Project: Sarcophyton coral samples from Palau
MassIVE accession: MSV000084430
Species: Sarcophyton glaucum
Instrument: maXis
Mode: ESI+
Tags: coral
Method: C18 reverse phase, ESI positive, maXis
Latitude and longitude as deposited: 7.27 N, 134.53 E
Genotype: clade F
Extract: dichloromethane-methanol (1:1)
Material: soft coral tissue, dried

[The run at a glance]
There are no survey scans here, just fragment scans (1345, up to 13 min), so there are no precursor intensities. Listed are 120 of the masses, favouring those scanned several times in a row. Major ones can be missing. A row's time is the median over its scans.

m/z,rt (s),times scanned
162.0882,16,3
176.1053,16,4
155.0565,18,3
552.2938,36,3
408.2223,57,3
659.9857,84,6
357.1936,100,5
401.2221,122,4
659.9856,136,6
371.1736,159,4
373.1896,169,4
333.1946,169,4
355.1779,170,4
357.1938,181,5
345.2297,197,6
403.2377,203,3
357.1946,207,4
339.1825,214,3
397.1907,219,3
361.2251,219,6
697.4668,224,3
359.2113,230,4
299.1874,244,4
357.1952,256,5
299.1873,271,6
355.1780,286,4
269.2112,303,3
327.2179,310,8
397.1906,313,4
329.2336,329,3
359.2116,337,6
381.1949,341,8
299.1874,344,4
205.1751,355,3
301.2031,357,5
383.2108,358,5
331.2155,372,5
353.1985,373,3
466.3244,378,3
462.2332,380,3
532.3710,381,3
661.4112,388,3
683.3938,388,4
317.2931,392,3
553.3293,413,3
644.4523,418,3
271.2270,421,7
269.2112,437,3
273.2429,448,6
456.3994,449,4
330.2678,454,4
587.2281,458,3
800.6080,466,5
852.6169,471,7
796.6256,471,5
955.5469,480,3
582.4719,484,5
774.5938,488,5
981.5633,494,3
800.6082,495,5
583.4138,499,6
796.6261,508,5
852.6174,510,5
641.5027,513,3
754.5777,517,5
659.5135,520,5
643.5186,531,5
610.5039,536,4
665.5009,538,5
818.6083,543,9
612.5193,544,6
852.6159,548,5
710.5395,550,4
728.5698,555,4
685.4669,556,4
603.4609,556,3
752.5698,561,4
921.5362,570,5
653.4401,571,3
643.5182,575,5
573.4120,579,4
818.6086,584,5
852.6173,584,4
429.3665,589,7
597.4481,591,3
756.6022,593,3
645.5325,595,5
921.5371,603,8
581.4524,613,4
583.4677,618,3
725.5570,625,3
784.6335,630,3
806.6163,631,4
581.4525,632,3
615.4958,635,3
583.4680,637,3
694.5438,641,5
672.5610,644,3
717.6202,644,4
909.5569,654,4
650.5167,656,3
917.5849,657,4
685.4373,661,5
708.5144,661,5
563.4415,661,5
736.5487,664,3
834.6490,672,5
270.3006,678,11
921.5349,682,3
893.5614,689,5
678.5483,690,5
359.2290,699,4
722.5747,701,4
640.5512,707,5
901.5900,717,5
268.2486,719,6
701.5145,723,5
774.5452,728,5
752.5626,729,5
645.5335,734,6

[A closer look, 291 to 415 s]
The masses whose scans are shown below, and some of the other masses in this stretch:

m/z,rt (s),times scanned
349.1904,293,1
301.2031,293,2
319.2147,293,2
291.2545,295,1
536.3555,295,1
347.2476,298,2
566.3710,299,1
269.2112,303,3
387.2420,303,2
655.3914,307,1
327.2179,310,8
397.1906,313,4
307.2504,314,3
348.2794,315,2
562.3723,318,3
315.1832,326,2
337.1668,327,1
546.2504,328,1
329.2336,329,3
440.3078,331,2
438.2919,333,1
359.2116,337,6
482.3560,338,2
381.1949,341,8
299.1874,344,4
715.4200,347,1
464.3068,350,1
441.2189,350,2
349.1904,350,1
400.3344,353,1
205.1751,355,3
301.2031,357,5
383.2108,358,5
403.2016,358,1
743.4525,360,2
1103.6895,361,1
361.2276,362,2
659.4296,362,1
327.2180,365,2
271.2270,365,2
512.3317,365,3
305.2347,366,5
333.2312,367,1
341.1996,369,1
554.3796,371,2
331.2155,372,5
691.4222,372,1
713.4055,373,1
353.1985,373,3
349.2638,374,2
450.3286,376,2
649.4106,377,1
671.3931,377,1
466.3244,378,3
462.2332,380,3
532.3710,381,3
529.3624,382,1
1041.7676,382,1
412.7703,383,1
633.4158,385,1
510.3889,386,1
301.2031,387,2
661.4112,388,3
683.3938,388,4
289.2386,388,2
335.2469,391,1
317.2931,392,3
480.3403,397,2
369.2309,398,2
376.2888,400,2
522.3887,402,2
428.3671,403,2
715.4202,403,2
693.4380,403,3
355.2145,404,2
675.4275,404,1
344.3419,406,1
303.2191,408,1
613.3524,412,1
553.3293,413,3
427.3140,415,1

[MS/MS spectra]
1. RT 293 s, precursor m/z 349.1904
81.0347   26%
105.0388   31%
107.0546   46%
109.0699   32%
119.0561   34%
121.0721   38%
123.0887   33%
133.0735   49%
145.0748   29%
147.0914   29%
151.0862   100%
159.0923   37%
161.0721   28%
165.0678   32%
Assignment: No formula scored well. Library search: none.

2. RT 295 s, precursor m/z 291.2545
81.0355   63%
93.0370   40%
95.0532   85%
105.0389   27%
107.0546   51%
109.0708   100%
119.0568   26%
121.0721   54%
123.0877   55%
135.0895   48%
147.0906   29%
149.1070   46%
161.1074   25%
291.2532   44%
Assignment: Fragments with one fitting formula: 161.1074 C10H13N2+, 149.1070 C9H13N2+. No formula scored well. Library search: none.

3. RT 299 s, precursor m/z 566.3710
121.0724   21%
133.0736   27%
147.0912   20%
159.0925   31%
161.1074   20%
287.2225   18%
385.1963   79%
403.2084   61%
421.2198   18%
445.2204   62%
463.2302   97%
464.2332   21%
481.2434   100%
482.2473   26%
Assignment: Fragments with one fitting formula: 161.1074 C10H13N2+. No formula scored well. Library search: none.

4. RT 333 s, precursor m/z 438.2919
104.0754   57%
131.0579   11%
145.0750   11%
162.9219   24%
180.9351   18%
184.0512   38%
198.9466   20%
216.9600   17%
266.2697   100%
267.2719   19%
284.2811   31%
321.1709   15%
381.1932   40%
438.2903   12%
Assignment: No formula scored well. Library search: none.

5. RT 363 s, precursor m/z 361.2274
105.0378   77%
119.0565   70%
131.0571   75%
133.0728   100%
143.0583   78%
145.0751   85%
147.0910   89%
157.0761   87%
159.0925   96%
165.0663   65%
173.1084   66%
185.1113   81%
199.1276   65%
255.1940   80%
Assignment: Fragments with one fitting formula: 157.0761 C10H9N2+. No formula scored well. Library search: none.

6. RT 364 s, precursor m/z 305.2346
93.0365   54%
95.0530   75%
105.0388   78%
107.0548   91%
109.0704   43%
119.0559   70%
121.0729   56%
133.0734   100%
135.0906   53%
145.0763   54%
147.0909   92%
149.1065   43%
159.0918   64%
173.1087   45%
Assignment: Fragments with one fitting formula: 145.0763 C9H9N2+. No formula scored well. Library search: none.

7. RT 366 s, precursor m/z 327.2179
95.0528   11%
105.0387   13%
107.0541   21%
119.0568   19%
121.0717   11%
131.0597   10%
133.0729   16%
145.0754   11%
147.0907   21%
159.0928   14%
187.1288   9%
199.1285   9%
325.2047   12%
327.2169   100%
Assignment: Fragments with one fitting formula: 145.0754 C9H9N2+. No formula scored well. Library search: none.

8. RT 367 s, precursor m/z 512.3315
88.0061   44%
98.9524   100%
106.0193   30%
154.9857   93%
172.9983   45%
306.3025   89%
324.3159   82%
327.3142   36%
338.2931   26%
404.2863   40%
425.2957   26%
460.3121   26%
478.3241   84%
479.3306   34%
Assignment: No formula scored well. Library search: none.

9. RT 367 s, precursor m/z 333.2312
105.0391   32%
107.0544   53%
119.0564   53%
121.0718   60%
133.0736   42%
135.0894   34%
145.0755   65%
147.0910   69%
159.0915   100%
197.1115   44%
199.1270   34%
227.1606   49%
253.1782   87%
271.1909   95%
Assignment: Fragments with one fitting formula: 145.0755 C9H9N2+. No formula scored well. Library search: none.

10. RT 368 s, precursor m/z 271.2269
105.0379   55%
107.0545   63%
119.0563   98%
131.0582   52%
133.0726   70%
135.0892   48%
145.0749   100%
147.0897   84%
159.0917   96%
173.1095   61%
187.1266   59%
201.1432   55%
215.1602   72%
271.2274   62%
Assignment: No formula scored well. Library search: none.

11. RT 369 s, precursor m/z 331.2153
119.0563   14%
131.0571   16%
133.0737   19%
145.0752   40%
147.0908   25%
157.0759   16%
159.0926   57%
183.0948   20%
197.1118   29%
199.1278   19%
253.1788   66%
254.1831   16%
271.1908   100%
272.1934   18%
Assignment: Fragments with one fitting formula: 157.0759 C10H9N2+. No formula scored well. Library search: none.

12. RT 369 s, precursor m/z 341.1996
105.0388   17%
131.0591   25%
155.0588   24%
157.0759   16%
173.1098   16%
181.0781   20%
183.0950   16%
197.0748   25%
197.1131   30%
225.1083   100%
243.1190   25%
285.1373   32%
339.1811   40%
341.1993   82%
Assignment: Precursor loses C4H8 to 285.1373. Fragments with one fitting formula: 157.0759 C10H9N2+. No formula scored well. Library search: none.

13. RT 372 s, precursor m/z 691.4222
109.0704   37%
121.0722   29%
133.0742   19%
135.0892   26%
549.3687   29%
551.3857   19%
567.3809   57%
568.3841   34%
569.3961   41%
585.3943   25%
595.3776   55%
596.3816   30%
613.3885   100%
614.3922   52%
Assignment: Tentative composition C42H59O8+. A better scan would help confirm this.

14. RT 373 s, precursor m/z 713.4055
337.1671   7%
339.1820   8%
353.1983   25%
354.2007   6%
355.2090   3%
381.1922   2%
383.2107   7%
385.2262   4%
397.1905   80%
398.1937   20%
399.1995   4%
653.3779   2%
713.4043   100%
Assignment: Tentative composition C42H58NaO8+. Another ion of the same compound would help confirm this.

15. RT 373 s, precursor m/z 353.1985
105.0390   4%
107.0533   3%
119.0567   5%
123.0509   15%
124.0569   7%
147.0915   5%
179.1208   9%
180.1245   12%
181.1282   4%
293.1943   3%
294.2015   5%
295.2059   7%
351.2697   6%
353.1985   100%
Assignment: No formula scored well. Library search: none.

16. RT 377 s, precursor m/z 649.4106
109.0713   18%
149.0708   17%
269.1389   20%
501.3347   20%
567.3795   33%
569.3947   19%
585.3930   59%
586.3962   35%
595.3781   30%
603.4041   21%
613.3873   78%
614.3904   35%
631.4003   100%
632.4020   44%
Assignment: Tentative composition C40H57O7+.

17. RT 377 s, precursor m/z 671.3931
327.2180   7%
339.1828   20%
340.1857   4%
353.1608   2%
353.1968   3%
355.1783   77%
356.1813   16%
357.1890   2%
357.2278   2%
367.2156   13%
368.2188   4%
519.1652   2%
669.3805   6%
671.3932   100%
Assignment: Tentative composition C40H56NaO7+. Another ion of the same compound would help confirm this.

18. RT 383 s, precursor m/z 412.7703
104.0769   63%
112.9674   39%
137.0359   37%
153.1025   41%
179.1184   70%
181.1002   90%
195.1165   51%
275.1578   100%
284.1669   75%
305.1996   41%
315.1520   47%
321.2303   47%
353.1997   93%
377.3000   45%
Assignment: Fragments with one fitting formula: 153.1025 C8H13N2O+. No formula scored well. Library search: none.

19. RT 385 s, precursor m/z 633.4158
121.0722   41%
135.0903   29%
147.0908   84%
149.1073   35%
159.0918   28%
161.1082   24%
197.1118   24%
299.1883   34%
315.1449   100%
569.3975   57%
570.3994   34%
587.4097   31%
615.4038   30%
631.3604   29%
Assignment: Precursor loses H2O to 615.4038, CH2O2 to 587.4097, CH2O2 + H2O to 569.3975. Fragments with one fitting formula: 149.1073 C9H13N2+. No formula scored well. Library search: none.

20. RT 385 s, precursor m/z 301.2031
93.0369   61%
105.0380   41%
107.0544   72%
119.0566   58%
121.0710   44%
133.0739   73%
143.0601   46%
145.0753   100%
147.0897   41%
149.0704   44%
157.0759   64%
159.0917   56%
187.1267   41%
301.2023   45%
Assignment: Fragments with one fitting formula: 157.0759 C10H9N2+, 143.0601 C9H7N2+. No formula scored well. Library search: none.

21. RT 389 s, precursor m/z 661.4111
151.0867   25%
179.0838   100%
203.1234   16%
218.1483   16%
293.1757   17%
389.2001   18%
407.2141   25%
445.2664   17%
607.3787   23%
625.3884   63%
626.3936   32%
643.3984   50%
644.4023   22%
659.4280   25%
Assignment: Precursor loses H2O to 643.3984, 2 H2O to 625.3884, 3 H2O to 607.3787. Fragments with one fitting formula: 151.0867 C8H11N2O+. No formula scored well. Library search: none.

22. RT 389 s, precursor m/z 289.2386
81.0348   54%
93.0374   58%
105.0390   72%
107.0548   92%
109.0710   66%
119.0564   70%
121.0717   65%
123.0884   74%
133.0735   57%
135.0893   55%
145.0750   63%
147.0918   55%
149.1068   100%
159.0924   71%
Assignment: Fragments with one fitting formula: 149.1068 C9H13N2+. No formula scored well. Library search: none.

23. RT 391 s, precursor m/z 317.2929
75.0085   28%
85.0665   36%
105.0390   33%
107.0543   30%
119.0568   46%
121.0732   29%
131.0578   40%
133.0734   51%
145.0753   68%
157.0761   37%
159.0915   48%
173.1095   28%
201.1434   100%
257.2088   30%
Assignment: No formula scored well. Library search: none.

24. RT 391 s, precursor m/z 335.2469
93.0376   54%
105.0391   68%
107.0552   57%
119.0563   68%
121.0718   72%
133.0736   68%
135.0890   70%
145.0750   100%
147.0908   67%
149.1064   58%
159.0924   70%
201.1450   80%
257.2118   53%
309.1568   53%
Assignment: No formula scored well. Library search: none.

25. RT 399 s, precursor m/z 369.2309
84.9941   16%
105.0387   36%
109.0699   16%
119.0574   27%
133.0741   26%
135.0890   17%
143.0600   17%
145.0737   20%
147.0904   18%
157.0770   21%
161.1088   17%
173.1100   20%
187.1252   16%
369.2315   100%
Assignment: Fragments with one fitting formula: 143.0600 C9H7N2+. No formula scored well. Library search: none.

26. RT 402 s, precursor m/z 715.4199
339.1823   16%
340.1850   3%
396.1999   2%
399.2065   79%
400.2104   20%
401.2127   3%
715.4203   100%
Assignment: Tentative composition C42H60NaO8+. Another ion of the same compound would help confirm this.

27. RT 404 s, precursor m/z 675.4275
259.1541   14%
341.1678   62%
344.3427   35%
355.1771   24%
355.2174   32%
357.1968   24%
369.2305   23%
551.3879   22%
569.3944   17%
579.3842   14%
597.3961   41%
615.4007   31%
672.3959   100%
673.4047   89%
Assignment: Likely formula C42H58O7 ([M+H]+, ion C42H59O7+).

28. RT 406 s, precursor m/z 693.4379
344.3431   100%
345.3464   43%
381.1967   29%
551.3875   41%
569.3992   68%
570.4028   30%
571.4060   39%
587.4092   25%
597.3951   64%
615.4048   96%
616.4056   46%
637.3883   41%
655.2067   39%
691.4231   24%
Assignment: Likely formula C42H60O8 ([M+H]+, ion C42H61O8+).

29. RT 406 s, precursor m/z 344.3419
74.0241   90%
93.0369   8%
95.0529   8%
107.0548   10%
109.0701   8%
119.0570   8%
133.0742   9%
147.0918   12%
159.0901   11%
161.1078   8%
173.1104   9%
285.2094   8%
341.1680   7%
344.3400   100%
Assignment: Fragments with one fitting formula: 74.0241 C2H4NO2+. No formula scored well. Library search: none.

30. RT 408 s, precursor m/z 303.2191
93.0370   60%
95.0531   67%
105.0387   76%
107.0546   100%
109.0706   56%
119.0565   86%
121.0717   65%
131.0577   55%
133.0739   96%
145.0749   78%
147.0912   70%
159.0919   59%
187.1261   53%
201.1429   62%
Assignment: No formula scored well. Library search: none.

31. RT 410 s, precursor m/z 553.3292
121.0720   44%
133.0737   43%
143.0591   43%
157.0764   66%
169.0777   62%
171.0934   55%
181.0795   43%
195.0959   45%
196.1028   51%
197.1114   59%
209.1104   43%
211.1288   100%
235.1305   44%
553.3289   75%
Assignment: Fragments with one fitting formula: 157.0764 C10H9N2+. No formula scored well. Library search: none.

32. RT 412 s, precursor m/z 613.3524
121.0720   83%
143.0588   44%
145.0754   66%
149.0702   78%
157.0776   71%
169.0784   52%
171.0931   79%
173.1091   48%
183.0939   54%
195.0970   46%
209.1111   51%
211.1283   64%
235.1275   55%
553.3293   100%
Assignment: Precursor loses C2H4O2 to 553.3293. No formula scored well. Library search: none.

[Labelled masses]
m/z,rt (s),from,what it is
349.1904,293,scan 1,unknown
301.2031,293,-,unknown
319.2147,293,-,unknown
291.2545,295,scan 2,unknown
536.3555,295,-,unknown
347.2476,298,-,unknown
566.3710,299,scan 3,unknown
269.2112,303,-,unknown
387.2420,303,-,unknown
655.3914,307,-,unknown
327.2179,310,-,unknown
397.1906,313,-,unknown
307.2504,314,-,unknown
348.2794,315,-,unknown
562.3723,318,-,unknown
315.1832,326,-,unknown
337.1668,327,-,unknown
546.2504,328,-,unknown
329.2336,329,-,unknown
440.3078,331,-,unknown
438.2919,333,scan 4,unknown
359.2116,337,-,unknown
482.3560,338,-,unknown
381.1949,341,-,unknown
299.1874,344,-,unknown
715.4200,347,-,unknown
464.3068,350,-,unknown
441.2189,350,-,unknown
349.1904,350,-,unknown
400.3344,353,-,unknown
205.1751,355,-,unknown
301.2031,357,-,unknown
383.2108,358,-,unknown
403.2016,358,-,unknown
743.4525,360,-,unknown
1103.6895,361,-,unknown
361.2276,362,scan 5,unknown
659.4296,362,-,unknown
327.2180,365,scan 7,unknown
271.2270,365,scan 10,unknown
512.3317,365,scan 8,unknown
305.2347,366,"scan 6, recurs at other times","unknown (perhaps background, or a peak's tail)"
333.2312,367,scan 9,unknown
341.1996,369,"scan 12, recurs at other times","unknown (perhaps background, or a peak's tail)"
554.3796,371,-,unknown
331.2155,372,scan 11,unknown
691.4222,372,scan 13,tentatively C42H59O8+
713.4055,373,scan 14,tentatively C42H58NaO8+
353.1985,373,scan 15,unknown
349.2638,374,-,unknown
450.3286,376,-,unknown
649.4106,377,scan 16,tentatively C40H57O7+
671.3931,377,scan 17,tentatively C40H56NaO7+
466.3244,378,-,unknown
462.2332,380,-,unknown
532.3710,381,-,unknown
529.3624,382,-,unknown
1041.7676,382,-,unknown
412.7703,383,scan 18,unknown
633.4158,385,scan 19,unknown
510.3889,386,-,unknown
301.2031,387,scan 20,unknown
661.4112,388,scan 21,unknown
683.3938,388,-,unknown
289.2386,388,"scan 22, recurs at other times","unknown (perhaps background, or a peak's tail)"
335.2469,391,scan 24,unknown
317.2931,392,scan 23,unknown
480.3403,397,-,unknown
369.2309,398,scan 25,unknown
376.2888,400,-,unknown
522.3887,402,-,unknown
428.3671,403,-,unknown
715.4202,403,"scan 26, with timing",probably [M+Na]+ of the molecule that gives 693.4380 (C42H60O8)
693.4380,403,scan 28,probably C42H60O8 [M+H]+
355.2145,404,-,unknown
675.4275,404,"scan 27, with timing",probably [M+H-H2O]+ of the molecule that gives 693.4380 (C42H60O8)
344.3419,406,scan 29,unknown
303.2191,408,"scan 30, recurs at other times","unknown (perhaps background, or a peak's tail)"
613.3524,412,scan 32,unknown
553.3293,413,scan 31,unknown
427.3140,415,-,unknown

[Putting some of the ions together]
- At 403 s, 3 masses probably come from one molecule, C42H60O8: 693.4380 [M+H]+, 715.4202 [M+Na]+ and 675.4275 [M+H-H2O]+.